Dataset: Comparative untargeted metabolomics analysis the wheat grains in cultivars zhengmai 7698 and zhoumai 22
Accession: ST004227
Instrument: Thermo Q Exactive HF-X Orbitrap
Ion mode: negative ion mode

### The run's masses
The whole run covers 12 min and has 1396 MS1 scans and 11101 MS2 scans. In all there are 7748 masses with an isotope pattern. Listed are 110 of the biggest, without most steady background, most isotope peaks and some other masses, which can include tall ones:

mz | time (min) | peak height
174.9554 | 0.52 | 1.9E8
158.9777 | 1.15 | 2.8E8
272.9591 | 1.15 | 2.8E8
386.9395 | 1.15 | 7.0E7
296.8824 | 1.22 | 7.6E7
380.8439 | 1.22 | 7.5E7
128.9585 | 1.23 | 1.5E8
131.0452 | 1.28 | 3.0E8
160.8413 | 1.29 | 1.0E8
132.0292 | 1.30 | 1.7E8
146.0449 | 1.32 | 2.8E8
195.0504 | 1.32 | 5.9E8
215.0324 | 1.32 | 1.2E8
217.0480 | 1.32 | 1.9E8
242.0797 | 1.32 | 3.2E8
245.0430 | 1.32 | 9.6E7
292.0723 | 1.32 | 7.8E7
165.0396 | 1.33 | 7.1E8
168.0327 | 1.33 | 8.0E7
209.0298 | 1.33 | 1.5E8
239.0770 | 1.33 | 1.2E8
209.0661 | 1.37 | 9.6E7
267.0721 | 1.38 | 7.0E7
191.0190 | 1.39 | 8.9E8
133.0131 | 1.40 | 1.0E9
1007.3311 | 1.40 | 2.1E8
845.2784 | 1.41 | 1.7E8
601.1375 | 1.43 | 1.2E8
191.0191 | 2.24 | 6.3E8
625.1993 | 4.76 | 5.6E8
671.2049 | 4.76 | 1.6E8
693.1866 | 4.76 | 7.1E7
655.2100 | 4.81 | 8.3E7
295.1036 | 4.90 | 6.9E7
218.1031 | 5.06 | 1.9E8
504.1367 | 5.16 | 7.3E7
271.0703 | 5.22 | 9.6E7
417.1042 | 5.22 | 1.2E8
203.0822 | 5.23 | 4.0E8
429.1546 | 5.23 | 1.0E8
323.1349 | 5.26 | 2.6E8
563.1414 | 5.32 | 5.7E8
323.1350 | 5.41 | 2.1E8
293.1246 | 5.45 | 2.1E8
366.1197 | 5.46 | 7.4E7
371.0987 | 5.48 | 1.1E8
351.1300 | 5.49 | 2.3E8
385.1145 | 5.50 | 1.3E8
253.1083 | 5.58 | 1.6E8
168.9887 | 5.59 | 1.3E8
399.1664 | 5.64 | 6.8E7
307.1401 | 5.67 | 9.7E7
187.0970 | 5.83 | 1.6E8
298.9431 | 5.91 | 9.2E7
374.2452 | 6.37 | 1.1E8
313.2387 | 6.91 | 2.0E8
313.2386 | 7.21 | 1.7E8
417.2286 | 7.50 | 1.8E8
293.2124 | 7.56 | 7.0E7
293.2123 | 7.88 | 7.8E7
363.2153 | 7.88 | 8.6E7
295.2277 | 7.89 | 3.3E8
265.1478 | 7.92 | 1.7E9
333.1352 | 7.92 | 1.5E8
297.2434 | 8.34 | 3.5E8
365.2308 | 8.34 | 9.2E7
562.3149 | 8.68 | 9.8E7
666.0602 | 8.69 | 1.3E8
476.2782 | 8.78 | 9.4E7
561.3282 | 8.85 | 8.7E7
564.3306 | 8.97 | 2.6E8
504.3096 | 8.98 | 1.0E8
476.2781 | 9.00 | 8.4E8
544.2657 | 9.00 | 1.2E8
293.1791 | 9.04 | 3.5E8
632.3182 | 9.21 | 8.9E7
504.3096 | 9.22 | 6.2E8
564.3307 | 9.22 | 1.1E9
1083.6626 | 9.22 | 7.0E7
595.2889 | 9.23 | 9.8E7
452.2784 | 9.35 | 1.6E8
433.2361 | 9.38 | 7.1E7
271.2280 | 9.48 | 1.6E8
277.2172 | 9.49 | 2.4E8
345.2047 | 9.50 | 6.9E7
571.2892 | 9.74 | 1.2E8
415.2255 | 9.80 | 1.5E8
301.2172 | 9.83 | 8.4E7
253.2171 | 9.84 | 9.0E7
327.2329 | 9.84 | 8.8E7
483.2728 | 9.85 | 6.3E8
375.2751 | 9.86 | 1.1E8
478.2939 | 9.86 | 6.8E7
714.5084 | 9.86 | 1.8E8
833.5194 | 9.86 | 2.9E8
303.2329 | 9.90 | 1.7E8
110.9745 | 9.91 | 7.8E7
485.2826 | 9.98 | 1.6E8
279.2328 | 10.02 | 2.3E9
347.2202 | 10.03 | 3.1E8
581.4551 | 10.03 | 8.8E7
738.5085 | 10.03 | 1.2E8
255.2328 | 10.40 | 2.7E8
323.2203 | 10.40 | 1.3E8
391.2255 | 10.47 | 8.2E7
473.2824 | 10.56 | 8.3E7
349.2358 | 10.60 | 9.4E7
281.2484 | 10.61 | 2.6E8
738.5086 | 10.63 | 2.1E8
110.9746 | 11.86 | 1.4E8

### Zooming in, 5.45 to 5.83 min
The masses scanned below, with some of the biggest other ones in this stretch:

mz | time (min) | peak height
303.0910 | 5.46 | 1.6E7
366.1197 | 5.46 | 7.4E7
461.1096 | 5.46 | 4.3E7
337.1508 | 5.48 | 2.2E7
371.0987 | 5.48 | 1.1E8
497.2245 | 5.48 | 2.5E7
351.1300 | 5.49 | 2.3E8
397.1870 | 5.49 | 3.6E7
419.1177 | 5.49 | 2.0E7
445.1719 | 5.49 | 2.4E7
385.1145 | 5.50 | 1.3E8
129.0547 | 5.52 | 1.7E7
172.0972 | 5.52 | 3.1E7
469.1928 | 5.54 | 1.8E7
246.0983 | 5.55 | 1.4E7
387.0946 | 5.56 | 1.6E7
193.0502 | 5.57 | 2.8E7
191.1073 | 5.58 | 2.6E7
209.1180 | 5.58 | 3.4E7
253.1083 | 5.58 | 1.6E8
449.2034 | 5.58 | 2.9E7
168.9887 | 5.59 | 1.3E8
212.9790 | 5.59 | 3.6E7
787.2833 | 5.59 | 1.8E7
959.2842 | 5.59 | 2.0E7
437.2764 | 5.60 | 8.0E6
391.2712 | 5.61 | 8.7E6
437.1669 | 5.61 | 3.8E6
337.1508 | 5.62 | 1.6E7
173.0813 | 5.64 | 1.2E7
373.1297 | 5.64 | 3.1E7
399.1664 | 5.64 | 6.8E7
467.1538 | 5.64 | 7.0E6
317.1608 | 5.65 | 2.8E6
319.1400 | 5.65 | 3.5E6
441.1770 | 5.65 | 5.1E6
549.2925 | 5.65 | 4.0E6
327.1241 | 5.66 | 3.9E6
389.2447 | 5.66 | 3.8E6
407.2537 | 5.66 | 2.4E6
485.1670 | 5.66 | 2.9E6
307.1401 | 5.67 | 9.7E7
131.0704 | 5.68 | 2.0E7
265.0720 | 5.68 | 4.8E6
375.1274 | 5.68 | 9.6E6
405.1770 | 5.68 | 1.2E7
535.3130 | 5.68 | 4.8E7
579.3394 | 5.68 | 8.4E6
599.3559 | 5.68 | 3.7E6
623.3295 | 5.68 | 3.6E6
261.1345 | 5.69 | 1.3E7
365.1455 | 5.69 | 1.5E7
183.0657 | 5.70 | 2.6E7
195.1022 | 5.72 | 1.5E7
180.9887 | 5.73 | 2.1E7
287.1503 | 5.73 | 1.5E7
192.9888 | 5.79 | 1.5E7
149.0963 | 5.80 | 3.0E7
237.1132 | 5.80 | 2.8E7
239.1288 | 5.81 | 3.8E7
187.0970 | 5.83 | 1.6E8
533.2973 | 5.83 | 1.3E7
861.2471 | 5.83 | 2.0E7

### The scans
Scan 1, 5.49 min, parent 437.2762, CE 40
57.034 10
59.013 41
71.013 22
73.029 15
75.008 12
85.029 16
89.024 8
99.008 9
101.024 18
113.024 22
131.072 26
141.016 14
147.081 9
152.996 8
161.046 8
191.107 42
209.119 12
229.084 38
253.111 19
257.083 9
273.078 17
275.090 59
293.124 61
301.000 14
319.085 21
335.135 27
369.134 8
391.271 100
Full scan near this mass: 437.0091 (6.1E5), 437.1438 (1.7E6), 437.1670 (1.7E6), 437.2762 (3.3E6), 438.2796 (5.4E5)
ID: Formula: undetermined. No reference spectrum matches. The spectrum may be mixed.

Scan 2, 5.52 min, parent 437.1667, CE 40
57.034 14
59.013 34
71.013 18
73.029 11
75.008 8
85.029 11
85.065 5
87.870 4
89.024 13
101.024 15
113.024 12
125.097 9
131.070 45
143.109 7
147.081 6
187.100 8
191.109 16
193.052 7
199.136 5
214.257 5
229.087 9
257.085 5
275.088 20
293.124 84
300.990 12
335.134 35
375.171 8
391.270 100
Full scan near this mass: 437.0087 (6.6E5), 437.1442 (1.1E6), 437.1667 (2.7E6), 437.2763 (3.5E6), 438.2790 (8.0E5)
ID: Formula: undetermined. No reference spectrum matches. The spectrum may be mixed.

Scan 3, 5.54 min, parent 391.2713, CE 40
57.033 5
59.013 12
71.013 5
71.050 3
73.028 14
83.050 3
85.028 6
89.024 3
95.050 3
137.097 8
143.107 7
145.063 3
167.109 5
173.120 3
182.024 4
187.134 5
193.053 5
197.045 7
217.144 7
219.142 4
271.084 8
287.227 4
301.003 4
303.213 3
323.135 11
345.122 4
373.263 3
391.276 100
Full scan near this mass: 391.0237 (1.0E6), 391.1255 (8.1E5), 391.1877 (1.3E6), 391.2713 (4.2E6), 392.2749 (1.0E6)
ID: Formula: undetermined. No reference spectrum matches. The spectrum may be mixed.

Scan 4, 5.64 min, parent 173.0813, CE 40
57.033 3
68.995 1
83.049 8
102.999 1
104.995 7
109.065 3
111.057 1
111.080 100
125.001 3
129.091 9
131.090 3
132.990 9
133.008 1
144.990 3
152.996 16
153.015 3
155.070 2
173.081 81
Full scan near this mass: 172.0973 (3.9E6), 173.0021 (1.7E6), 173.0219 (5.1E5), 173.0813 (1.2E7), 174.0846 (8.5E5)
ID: Likely formula C8H14O4 ([M-H]-, ion C8H13O4-). (p = 0.98). Likely class: Fatty Acyls.
Ranked candidates for C8H14O4 [M-H]-: Suberic acid, O=C(O)CCCCCCC(=O)O 0.43; other 0.57

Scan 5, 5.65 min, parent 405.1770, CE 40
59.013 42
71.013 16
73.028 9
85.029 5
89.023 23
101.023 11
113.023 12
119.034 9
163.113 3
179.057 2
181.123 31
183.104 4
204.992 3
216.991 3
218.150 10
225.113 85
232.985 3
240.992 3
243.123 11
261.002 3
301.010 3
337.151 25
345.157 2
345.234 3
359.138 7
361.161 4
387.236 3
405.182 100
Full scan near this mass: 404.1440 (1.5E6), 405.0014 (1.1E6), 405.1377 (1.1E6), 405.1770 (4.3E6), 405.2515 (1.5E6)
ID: Precursor loses C6H12O6 to 225.113. Formula: undetermined. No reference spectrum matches. The spectrum may be mixed.

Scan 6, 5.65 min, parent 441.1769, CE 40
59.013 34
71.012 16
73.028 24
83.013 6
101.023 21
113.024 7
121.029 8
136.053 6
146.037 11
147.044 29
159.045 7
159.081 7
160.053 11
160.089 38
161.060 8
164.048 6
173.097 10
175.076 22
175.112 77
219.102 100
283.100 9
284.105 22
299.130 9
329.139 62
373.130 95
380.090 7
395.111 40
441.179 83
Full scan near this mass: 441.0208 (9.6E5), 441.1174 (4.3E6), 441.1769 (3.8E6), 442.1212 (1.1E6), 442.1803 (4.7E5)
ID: Formula: undetermined. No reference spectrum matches. The spectrum may be mixed.

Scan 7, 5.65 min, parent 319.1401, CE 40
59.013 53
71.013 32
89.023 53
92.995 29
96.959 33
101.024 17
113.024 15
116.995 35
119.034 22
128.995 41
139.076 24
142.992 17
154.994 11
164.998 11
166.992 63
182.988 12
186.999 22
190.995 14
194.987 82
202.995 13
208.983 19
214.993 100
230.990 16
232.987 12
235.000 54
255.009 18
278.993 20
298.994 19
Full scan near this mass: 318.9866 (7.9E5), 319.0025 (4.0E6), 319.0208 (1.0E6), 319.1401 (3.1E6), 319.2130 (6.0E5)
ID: Fragments: 139.076 C8H11O2-, 119.034 C4H7O4-, 101.024 C4H5O3-, 89.023 C3H5O3-, 71.013 C3H3O2-, 59.013 C2H3O2-. Ion formula C14H23O8-; adduct and structure open. Much of the strong signal is not assigned to this ion. The spectrum may be mixed.

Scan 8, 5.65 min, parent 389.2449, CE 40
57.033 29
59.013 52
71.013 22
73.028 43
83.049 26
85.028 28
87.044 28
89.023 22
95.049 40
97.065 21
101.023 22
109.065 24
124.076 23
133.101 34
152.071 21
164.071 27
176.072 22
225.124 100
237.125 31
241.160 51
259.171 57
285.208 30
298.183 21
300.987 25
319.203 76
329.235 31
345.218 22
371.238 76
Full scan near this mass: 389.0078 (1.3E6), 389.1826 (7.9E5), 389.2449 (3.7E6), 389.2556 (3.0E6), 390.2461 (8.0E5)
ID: Formula: undetermined. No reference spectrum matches. The spectrum may be mixed.

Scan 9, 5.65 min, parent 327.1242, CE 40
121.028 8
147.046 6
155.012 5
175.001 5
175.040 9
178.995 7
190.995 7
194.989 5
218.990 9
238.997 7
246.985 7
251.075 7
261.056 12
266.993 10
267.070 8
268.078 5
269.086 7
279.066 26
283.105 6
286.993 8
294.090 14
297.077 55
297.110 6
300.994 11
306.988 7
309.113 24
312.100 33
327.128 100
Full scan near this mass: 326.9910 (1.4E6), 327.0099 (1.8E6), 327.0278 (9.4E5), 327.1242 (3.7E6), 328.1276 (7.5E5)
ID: Formula: undetermined. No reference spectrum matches. The spectrum may be mixed.

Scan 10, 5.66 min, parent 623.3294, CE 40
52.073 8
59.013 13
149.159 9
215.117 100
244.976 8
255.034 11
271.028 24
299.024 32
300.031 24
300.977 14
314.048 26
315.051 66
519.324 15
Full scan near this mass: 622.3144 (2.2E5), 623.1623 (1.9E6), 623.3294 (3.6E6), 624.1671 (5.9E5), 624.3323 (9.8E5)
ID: Candidate ion formulas, none certain: C23H52N4O13P- 0.24. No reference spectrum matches.

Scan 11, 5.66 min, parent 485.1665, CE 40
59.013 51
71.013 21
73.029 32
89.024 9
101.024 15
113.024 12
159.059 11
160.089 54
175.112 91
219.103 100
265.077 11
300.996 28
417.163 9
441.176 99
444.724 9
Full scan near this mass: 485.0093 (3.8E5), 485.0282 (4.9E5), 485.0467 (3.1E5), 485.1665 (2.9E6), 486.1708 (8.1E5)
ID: Likely formula C22H30O12 ([M-H]-, ion C22H29O12-). (p = 0.96)

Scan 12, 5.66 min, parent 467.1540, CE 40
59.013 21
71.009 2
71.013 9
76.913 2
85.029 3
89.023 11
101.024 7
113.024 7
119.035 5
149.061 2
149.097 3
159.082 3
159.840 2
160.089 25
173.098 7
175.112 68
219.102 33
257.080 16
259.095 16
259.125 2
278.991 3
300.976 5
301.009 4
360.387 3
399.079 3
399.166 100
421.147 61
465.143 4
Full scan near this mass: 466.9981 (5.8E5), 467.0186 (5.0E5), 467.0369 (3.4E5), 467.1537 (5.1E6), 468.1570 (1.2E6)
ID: Formula: undetermined. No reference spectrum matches.

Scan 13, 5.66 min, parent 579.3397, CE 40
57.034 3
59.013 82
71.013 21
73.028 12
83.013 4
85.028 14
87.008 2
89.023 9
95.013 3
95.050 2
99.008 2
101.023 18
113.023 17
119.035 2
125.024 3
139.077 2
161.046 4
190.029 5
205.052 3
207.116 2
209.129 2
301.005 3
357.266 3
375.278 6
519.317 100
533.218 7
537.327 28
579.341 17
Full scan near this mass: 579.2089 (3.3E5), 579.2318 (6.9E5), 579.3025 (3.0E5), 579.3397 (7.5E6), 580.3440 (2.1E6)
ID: Candidate ion formulas, none certain: C29H47N4O8- 0.15. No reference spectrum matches.

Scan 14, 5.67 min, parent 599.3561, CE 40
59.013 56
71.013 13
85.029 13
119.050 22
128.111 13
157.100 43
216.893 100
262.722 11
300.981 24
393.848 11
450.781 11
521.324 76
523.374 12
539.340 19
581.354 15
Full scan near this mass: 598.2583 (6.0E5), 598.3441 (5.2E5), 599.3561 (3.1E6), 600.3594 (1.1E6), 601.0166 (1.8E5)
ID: Formula: undetermined. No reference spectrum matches.

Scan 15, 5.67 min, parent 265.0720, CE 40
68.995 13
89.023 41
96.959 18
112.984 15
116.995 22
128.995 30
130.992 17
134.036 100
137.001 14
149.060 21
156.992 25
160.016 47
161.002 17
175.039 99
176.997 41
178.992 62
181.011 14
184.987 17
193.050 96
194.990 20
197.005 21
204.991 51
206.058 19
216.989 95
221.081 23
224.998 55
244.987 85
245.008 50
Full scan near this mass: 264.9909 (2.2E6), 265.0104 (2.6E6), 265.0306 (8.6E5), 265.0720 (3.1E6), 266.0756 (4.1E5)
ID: Ion formula C13H13O6-; adduct and structure open. The spectrum may be mixed.

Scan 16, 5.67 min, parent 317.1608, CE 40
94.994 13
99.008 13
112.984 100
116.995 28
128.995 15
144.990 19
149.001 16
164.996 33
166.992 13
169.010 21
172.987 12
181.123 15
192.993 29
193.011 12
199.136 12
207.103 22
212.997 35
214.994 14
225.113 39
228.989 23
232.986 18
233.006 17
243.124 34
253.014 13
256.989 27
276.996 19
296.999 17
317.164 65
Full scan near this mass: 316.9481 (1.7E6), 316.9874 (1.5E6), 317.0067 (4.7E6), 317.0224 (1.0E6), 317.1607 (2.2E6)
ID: Formula: undetermined. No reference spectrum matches. The spectrum may be mixed.

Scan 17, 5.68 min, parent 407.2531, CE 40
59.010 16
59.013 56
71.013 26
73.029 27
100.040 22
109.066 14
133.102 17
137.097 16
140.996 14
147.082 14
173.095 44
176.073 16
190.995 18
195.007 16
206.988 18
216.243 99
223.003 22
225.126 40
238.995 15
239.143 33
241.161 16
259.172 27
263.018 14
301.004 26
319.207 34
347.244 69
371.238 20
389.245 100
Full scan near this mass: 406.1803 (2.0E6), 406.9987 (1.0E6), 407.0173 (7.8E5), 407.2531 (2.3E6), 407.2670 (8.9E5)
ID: Formula: undetermined. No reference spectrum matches. The spectrum may be mixed.

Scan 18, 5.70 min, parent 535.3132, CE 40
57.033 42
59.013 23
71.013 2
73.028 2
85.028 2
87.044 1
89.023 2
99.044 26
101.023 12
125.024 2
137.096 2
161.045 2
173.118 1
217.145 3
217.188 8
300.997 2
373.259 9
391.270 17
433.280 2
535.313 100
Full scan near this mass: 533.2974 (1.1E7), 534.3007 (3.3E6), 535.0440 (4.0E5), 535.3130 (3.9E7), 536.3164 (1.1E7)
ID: Precursor loses C6H10O5 to 373.259. Candidate ion formulas, none certain: C27H43N4O7- 0.08. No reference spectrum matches.

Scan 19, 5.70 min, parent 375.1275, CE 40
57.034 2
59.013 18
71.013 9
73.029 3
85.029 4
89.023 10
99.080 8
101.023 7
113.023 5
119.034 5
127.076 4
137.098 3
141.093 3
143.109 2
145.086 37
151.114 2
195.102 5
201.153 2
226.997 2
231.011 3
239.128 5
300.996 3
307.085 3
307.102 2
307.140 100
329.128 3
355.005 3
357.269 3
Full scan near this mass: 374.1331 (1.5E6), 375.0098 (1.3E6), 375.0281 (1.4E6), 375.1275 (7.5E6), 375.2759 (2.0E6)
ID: Best ion formula, uncertain: C14H24NaO10-. Another ion of the same compound would help confirm this. The spectrum may be mixed.

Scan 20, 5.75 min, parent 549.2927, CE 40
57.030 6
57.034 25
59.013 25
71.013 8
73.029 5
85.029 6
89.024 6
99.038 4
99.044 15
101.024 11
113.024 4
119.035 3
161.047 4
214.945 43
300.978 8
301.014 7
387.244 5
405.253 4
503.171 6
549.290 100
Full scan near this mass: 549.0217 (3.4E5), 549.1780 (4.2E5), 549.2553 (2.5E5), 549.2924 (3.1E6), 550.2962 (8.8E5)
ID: Formula: undetermined. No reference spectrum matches.

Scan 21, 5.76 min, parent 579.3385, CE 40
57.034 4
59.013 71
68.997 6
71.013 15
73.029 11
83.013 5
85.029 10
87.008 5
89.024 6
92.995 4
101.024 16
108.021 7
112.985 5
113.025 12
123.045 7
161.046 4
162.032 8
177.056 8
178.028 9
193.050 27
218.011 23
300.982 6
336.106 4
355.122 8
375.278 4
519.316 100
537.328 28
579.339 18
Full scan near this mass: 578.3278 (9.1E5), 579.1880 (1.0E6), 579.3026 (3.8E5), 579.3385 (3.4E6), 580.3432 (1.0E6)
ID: Ion formula C28H51O12-; adduct and structure open. (p = 0.99)

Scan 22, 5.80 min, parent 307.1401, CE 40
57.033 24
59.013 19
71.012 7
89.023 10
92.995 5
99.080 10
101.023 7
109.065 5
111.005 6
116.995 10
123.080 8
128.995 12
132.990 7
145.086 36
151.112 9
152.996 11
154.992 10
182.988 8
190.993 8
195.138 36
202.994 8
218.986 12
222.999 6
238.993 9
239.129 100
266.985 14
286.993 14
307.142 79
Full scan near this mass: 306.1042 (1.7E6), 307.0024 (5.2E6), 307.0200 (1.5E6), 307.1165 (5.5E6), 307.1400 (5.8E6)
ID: Precursor loses C6H10O5 to 145.086. Candidate ion formulas, none certain: C14H19N4O4- 0.08. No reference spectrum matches. The spectrum may be mixed.

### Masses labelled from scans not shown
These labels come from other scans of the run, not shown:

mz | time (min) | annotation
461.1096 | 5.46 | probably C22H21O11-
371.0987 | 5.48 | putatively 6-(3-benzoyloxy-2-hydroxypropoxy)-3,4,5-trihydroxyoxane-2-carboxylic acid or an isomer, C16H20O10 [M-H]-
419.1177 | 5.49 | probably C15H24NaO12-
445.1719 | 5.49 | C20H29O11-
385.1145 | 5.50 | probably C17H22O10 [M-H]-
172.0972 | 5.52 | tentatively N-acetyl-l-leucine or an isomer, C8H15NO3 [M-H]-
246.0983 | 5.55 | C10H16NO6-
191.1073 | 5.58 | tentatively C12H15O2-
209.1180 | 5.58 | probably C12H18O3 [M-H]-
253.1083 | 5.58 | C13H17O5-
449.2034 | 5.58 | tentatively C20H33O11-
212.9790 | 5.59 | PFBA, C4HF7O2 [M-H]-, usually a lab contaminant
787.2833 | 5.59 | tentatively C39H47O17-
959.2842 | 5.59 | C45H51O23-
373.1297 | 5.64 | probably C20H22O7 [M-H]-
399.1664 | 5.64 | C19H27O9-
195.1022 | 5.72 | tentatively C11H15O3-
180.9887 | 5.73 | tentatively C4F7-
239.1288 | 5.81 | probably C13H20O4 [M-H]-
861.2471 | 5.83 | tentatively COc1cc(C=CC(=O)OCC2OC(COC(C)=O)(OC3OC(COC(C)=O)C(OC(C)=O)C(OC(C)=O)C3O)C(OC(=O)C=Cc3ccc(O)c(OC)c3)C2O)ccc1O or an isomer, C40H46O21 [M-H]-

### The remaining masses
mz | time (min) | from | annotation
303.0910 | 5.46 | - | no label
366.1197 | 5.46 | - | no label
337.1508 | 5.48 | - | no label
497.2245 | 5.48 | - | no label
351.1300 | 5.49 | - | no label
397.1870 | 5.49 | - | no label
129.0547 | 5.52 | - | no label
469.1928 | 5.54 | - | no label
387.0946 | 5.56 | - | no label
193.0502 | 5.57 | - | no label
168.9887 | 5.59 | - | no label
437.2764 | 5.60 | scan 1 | no label
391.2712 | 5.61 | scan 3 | no label
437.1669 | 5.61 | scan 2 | no label
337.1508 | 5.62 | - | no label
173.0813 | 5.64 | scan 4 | probably C8H14O4 [M-H]-
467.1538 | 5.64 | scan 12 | no label
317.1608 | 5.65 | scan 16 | no label
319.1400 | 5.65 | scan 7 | probably C14H23O8- (the spectrum may be mixed)
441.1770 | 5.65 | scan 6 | no label
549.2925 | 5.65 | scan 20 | no label
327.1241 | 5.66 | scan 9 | no label
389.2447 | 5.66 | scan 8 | no label
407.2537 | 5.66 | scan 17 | no label
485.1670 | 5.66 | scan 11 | probably C22H30O12 [M-H]-
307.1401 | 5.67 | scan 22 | no label
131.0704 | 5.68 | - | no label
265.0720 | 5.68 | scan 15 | probably C13H13O6- (the spectrum may be mixed)
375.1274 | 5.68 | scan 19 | tentatively C14H24NaO10- (the spectrum may be mixed)
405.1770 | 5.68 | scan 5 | no label
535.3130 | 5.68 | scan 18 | no label
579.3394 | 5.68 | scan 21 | C28H51O12-
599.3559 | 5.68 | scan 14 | no label
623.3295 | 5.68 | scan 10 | no label
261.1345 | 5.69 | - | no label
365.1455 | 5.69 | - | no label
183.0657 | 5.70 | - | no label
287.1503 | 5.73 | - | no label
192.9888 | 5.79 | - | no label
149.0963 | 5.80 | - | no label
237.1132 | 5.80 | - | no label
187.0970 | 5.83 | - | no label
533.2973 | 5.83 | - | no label